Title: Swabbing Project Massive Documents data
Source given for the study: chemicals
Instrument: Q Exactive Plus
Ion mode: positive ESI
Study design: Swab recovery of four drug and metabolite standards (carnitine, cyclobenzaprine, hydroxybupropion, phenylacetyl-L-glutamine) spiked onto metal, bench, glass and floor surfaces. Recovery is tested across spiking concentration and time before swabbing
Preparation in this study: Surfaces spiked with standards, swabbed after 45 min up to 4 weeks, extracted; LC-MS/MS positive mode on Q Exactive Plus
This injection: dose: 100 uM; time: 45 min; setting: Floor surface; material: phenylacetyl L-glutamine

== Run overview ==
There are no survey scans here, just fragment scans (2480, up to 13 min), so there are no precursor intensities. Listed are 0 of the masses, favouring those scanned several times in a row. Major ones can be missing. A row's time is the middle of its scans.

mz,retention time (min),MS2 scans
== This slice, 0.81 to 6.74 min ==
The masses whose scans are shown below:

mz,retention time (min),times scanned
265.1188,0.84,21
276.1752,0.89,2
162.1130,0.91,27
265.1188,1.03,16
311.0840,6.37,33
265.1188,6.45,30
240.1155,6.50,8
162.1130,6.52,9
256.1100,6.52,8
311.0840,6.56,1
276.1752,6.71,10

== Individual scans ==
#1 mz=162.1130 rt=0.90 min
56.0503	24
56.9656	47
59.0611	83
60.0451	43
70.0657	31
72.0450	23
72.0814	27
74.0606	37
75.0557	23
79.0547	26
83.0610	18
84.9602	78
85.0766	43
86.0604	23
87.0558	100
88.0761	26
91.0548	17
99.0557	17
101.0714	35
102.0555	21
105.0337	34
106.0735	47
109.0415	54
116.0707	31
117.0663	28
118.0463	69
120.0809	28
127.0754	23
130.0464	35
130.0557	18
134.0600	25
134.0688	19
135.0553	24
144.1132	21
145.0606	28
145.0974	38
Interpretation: Ion formula probably C7H16NO3+. Some main peaks are unassigned, so the spectrum may be mixed.

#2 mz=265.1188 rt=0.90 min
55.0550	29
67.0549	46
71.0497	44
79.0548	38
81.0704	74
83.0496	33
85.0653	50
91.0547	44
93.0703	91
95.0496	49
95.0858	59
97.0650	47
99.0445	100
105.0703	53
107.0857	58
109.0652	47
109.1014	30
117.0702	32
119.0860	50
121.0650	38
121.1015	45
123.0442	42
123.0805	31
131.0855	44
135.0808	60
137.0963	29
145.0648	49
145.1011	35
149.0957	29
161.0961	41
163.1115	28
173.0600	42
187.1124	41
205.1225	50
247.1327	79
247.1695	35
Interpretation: Likely Phenylacetylglutamine, NC(=O)CCC(NC(=O)Cc1ccccc1)C(=O)O (C13H16N2O4, [M+H]+). Class: Carboxylic acids and derivatives. This scan alone may not settle the call.
Chance of each structure for C13H16N2O4 [M+H]+:
  Phenylacetylglutamine, NC(=O)CCC(NC(=O)Cc1ccccc1)C(=O)O, p=0.75
  NC(=O)CCC(NC(=O)C=CC1C=CC=C1)C(=O)O (in silico), p=0.03
  other, p=0.22
Annotated peaks:
  173.0600 C11H9O2+ (loss of C2H8N2O2)
  163.1115 C11H15O+
  161.0961 C11H13O+
  149.0957 C10H13O+
  145.1011 C11H13+
  145.0648 C10H9O+
  137.0963 C9H13O+
  135.0808 C9H11O+
  131.0855 C10H11+
  123.0805 C8H11O+
  123.0442 C7H7O2+
  121.1015 C9H13+
  121.0650 C8H9O+
  119.0860 C9H11+
  117.0702 C9H9+
  109.1014 C8H13+
  109.0652 C7H9O+
  107.0857 C8H11+
  105.0703 C8H9+
  99.0445 C5H7O2+
  97.0650 C6H9O+
  95.0858 C7H11+
  95.0496 C6H7O+
  93.0703 C7H9+
  91.0547 C7H7+ benzyl/tropylium
  85.0653 C5H9O+
  83.0496 C5H7O+
  81.0704 C6H9+
  79.0548 C6H7+
  71.0497 C4H7O+
  67.0549 C5H7+
  55.0550 C4H7+

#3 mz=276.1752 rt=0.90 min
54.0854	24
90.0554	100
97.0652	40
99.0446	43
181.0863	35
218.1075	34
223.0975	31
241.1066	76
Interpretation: Reads as metal adduct ion.

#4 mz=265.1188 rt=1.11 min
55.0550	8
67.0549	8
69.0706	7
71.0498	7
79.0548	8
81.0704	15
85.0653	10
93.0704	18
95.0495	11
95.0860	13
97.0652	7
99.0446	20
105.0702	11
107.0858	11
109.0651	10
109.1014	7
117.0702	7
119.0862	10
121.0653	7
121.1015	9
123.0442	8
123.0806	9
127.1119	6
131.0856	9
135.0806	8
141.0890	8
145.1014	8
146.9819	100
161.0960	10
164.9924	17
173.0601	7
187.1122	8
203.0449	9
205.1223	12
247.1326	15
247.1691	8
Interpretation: Composition C13H17N2O4+; not identified further. Class: Carboxylic acids and derivatives. This scan alone may not settle the call.
Annotated peaks:
  203.0449 C10H7N2O3+
  173.0601 C11H9O2+ (loss of C2H8N2O2)
  161.0960 C11H13O+
  145.1014 C11H13+
  135.0806 C9H11O+
  131.0856 C10H11+
  123.0806 C8H11O+
  123.0442 C7H7O2+
  121.1015 C9H13+
  121.0653 C8H9O+
  119.0862 C9H11+
  117.0702 C9H9+
  109.1014 C8H13+
  109.0651 C7H9O+
  107.0858 C8H11+
  105.0702 C8H9+
  99.0446 C5H7O2+
  97.0652 C6H9O+
  95.0860 C7H11+
  95.0495 C6H7O+
  93.0704 C7H9+
  85.0653 C5H9O+
  81.0704 C6H9+
  79.0548 C6H7+
  71.0498 C4H7O+
  69.0706 C5H9+
  67.0549 C5H7+
  55.0550 C4H7+

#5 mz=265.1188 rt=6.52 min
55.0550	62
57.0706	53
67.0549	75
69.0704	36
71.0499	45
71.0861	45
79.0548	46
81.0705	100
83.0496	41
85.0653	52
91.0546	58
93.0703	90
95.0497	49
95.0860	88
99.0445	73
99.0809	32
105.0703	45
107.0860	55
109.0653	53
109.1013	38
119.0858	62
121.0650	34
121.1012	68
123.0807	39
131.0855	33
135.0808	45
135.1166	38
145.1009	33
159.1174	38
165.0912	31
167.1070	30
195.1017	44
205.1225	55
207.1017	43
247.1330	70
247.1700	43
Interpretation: Composition C13H17N2O4+; not identified further. This scan alone may not settle the call.
Annotated peaks:
  207.1017 C12H15O3+ (loss of CH2N2O)
  195.1017 C11H15O3+ (loss of C2H2N2O)
  167.1070 C10H15O2+ (loss of C3H2N2O2)
  165.0912 C10H13O2+
  159.1174 C12H15+
  145.1009 C11H13+
  135.1166 C10H15+
  135.0808 C9H11O+
  131.0855 C10H11+
  123.0807 C8H11O+
  121.1012 C9H13+
  121.0650 C8H9O+
  119.0858 C9H11+
  109.1013 C8H13+
  109.0653 C7H9O+
  107.0860 C8H11+
  105.0703 C8H9+
  99.0809 C6H11O+
  99.0445 C5H7O2+
  95.0860 C7H11+
  95.0497 C6H7O+
  93.0703 C7H9+
  91.0546 C7H7+
  85.0653 C5H9O+
  83.0496 C5H7O+
  81.0705 C6H9+
  79.0548 C6H7+
  71.0861 C5H11+
  71.0499 C4H7O+
  69.0704 C5H9+
  67.0549 C5H7+
  57.0706 C4H9+
  55.0550 C4H7+

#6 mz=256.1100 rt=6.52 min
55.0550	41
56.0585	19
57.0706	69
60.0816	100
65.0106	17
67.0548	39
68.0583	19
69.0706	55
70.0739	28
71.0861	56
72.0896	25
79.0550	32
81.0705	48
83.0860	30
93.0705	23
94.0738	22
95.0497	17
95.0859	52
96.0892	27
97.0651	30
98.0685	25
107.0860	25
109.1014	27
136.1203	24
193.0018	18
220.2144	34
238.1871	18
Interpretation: Ion formula probably C13H19ClNO2+. This scan alone may not settle the call.
Annotated peaks:
  109.1014 C8H13+
  107.0860 C8H11+
  97.0651 C6H9O+
  95.0859 C7H11+
  95.0497 C6H7O+
  93.0705 C7H9+
  83.0860 C6H11+
  81.0705 C6H9+
  79.0550 C6H7+
  71.0861 C5H11+
  69.0706 C5H9+
  67.0548 C5H7+
  60.0816 C3H10N+
  57.0706 C4H9+
  55.0550 C4H7+

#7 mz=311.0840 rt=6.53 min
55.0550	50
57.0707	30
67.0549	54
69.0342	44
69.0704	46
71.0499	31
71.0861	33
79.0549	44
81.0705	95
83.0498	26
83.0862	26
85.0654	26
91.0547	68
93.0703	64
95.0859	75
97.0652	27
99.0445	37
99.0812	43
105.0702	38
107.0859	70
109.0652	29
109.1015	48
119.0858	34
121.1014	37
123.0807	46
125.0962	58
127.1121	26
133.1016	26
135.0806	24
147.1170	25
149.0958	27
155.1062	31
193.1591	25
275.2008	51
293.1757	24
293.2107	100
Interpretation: Small ions: 119.0858 C9H11+, 109.1015 C8H13+, 107.0859 C8H11+, 105.0702 C8H9+, 99.0812 C6H11O+, 95.0859 C7H11+, 93.0703 C7H9+, 91.0547 C7H7+, 85.0654 C5H9O+, 83.0862 C6H11+, 83.0498 C5H7O+, 81.0705 C6H9+, 79.0549 C6H7+, 71.0861 C5H11+, 71.0499 C4H7O+, 69.0704 C5H9+, 69.0342 C4H5O+, 67.0549 C5H7+, 57.0707 C4H9+, 55.0550 C4H7+. Possible markers: 91.0547 (benzyl or tropylium). Formula: undetermined. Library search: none.

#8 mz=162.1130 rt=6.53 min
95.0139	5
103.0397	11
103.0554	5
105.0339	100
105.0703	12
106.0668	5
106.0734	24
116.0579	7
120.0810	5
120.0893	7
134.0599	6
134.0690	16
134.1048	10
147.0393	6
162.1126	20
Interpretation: Composition C7H16NO3+; not identified further. This scan alone may not settle the call. Some main peaks are unassigned, so the spectrum may be mixed.

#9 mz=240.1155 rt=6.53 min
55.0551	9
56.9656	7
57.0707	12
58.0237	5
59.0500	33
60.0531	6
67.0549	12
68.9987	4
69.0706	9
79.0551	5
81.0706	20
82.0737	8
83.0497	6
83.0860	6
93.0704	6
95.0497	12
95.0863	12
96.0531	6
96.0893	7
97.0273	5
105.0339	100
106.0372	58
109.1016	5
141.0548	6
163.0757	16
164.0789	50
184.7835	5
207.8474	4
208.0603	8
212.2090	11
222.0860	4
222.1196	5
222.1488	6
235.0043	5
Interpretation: Likely formula C13H18ClNO ([M+H]+, ion C13H19ClNO+). This scan alone may not settle the call.
Annotated peaks:
  109.1016 C8H13+
  105.0339 C7H5O+
  95.0863 C7H11+
  95.0497 C6H7O+
  93.0704 C7H9+
  83.0860 C6H11+
  83.0497 C5H7O+
  81.0706 C6H9+
  79.0551 C6H7+
  69.0706 C5H9+
  67.0549 C5H7+
  59.0500 C3H7O+
  57.0707 C4H9+
  55.0551 C4H7+

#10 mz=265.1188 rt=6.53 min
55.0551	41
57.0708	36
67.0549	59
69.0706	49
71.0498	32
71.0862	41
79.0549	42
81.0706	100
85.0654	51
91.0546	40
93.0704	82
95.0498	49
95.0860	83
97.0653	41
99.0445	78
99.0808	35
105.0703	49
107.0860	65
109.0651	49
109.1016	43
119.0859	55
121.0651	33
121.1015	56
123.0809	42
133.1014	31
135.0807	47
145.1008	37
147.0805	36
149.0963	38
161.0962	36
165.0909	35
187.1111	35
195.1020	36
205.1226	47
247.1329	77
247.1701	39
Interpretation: Composition C13H17N2O4+; not identified further. This scan alone may not settle the call.
Annotated peaks:
  195.1020 C11H15O3+ (loss of C2H2N2O)
  165.0909 C10H13O2+
  161.0962 C11H13O+
  149.0963 C10H13O+
  147.0805 C10H11O+
  145.1008 C11H13+
  135.0807 C9H11O+
  133.1014 C10H13+
  123.0809 C8H11O+
  121.1015 C9H13+
  121.0651 C8H9O+
  119.0859 C9H11+
  109.1016 C8H13+
  109.0651 C7H9O+
  107.0860 C8H11+
  105.0703 C8H9+
  99.0808 C6H11O+
  99.0445 C5H7O2+
  97.0653 C6H9O+
  95.0860 C7H11+
  95.0498 C6H7O+
  93.0704 C7H9+
  91.0546 C7H7+
  85.0654 C5H9O+
  81.0706 C6H9+
  79.0549 C6H7+
  71.0862 C5H11+
  71.0498 C4H7O+
  69.0706 C5H9+
  67.0549 C5H7+
  57.0708 C4H9+
  55.0551 C4H7+

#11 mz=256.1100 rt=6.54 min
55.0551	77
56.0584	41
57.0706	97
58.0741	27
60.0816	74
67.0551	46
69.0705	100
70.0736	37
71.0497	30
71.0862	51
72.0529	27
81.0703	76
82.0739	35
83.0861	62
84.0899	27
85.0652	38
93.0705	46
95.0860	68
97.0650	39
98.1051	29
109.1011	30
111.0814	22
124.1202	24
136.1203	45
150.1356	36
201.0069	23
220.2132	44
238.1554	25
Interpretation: Likely formula C13H18ClNO2 ([M+H]+, ion C13H19ClNO2+). This scan alone may not settle the call.
Annotated peaks:
  111.0814 C7H11O+
  109.1011 C8H13+
  97.0650 C6H9O+
  95.0860 C7H11+
  93.0705 C7H9+
  85.0652 C5H9O+
  83.0861 C6H11+
  81.0703 C6H9+
  71.0862 C5H11+
  71.0497 C4H7O+
  69.0705 C5H9+
  67.0551 C5H7+
  60.0816 C3H10N+
  57.0706 C4H9+
  55.0551 C4H7+

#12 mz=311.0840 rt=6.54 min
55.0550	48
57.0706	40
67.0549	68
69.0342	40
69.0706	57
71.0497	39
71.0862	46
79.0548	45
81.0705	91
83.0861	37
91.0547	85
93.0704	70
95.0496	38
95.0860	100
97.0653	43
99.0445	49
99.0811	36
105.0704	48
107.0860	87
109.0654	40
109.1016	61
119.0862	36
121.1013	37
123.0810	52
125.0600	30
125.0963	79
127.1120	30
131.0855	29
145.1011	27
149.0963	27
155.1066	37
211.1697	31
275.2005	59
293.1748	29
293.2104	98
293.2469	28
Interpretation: Small ions: 145.1011 C11H13+, 131.0855 C10H11+, 119.0862 C9H11+, 109.1016 C8H13+, 109.0654 C7H9O+, 107.0860 C8H11+, 105.0704 C8H9+, 99.0811 C6H11O+, 95.0860 C7H11+, 93.0704 C7H9+, 91.0547 C7H7+, 83.0861 C6H11+, 81.0705 C6H9+, 79.0548 C6H7+, 71.0862 C5H11+, 71.0497 C4H7O+, 69.0706 C5H9+, 69.0342 C4H5O+, 67.0549 C5H7+, 57.0706 C4H9+, 55.0550 C4H7+. Possible markers: 91.0547 (benzyl or tropylium). Formula: undetermined. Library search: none.

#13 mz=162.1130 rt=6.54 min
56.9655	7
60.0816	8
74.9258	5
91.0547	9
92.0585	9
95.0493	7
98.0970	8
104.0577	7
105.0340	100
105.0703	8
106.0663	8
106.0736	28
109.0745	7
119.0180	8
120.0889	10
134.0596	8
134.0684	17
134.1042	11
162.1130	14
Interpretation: Ion formula probably C7H16NO3+. Some main peaks are unassigned, so the spectrum may be mixed.

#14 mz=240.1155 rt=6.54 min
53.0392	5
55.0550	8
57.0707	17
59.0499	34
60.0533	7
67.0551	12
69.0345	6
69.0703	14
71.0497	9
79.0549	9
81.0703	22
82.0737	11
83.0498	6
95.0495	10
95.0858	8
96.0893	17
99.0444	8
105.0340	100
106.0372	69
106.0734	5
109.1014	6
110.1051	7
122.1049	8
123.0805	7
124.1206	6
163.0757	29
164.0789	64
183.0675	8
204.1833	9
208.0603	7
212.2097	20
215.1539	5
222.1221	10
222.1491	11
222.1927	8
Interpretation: Likely formula C13H18ClNO ([M+H]+, ion C13H19ClNO+). This scan alone may not settle the call.
Annotated peaks:
  123.0805 C8H11O+
  109.1014 C8H13+
  105.0340 C7H5O+
  95.0858 C7H11+
  95.0495 C6H7O+
  83.0498 C5H7O+
  81.0703 C6H9+
  79.0549 C6H7+
  71.0497 C4H7O+
  69.0703 C5H9+
  69.0345 C4H5O+
  67.0551 C5H7+
  59.0499 C3H7O+
  57.0707 C4H9+
  55.0550 C4H7+
  53.0392 C4H5+

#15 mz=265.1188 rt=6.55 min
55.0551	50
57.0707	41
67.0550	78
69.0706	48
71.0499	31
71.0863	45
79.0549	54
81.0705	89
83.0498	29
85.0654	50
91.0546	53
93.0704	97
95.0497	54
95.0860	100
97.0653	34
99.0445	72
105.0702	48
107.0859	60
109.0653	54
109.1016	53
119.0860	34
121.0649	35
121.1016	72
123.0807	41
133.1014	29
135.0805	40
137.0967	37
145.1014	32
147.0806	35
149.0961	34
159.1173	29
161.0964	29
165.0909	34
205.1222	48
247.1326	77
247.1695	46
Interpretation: Composition C13H17N2O4+; not identified further. This scan alone may not settle the call.
Annotated peaks:
  165.0909 C10H13O2+
  161.0964 C11H13O+
  159.1173 C12H15+
  149.0961 C10H13O+
  147.0806 C10H11O+
  145.1014 C11H13+
  137.0967 C9H13O+
  135.0805 C9H11O+
  133.1014 C10H13+
  123.0807 C8H11O+
  121.1016 C9H13+
  121.0649 C8H9O+
  119.0860 C9H11+
  109.1016 C8H13+
  109.0653 C7H9O+
  107.0859 C8H11+
  105.0702 C8H9+
  99.0445 C5H7O2+
  97.0653 C6H9O+
  95.0860 C7H11+
  95.0497 C6H7O+
  93.0704 C7H9+
  91.0546 C7H7+
  85.0654 C5H9O+
  83.0498 C5H7O+
  81.0705 C6H9+
  79.0549 C6H7+
  71.0863 C5H11+
  71.0499 C4H7O+
  69.0706 C5H9+
  67.0550 C5H7+
  57.0707 C4H9+
  55.0551 C4H7+

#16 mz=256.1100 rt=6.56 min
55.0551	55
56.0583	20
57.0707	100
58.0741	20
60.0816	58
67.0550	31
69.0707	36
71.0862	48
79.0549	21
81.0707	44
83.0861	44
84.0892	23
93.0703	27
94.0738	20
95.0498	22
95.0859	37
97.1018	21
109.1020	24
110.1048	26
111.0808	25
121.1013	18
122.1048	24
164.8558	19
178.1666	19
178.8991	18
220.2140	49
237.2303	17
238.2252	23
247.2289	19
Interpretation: Ion formula probably C13H19ClNO2+. This scan alone may not settle the call.
Annotated peaks:
  121.1013 C9H13+
  111.0808 C7H11O+
  109.1020 C8H13+
  97.1018 C7H13+
  95.0859 C7H11+
  95.0498 C6H7O+
  93.0703 C7H9+
  83.0861 C6H11+
  81.0707 C6H9+
  79.0549 C6H7+
  71.0862 C5H11+
  69.0707 C5H9+
  67.0550 C5H7+
  60.0816 C3H10N+
  57.0707 C4H9+
  55.0551 C4H7+

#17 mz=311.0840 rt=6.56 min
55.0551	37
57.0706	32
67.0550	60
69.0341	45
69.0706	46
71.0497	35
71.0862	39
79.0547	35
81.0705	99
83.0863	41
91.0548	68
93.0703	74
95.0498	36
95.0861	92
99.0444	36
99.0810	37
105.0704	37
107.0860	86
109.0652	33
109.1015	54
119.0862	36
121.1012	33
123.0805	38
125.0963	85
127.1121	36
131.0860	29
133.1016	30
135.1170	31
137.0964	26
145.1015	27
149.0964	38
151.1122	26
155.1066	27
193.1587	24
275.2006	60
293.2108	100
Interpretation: Small ions: 145.1015 C11H13+, 131.0860 C10H11+, 119.0862 C9H11+, 109.1015 C8H13+, 107.0860 C8H11+, 105.0704 C8H9+, 95.0861 C7H11+, 95.0498 C6H7O+, 93.0703 C7H9+, 91.0548 C7H7+, 83.0863 C6H11+, 81.0705 C6H9+, 79.0547 C6H7+, 71.0862 C5H11+, 71.0497 C4H7O+, 69.0706 C5H9+, 69.0341 C4H5O+, 67.0550 C5H7+, 57.0706 C4H9+, 55.0551 C4H7+. Possible markers: 91.0548 (benzyl or tropylium). Formula: undetermined. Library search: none.

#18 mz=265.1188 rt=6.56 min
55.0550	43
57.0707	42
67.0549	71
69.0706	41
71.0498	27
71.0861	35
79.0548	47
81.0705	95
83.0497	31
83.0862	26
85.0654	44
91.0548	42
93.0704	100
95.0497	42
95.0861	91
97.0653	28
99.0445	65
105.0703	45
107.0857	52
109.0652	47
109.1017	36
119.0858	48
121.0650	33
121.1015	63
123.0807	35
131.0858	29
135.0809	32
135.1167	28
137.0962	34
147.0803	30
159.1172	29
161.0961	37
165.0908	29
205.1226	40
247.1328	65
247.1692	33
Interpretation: Composition C13H17N2O4+; not identified further. This scan alone may not settle the call.
Annotated peaks:
  165.0908 C10H13O2+
  161.0961 C11H13O+
  159.1172 C12H15+
  147.0803 C10H11O+
  137.0962 C9H13O+
  135.1167 C10H15+
  135.0809 C9H11O+
  131.0858 C10H11+
  123.0807 C8H11O+
  121.1015 C9H13+
  121.0650 C8H9O+
  119.0858 C9H11+
  109.1017 C8H13+
  109.0652 C7H9O+
  107.0857 C8H11+
  105.0703 C8H9+
  99.0445 C5H7O2+
  97.0653 C6H9O+
  95.0861 C7H11+
  95.0497 C6H7O+
  93.0704 C7H9+
  91.0548 C7H7+
  85.0654 C5H9O+
  83.0862 C6H11+
  83.0497 C5H7O+
  81.0705 C6H9+
  79.0548 C6H7+
  71.0861 C5H11+
  71.0498 C4H7O+
  69.0706 C5H9+
  67.0549 C5H7+
  57.0707 C4H9+
  55.0550 C4H7+

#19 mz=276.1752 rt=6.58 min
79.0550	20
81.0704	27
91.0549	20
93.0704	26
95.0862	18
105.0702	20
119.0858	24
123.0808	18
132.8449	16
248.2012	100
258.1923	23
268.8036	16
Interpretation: Ion formula probably C20H22N+. This scan alone may not settle the call.

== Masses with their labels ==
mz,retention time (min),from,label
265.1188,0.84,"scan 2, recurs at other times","likely Phenylacetylglutamine, C13H16N2O4 [M+H]+ (perhaps background, or a peak's tail)"
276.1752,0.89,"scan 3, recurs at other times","probably a metal adduct ion (perhaps background, or a peak's tail)"
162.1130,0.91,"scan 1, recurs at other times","tentatively C7H16NO3+ (the spectrum may be mixed) (perhaps background, or a peak's tail)"
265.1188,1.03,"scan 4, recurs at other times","probably C13H17N2O4+ (perhaps background, or a peak's tail)"
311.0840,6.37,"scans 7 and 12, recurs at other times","unassigned (perhaps background, or a peak's tail)"
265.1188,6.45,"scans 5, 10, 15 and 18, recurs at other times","probably C13H17N2O4+ (perhaps background, or a peak's tail)"
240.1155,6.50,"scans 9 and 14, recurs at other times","probably C13H18ClNO [M+H]+ (perhaps background, or a peak's tail)"
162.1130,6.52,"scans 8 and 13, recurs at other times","probably C7H16NO3+ (the spectrum may be mixed) (perhaps background, or a peak's tail)"
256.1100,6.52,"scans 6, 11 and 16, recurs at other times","probably C13H18ClNO2 [M+H]+ (perhaps background, or a peak's tail)"
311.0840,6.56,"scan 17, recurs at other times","unassigned (perhaps background, or a peak's tail)"
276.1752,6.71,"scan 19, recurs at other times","tentatively C20H22N+ (perhaps background, or a peak's tail)"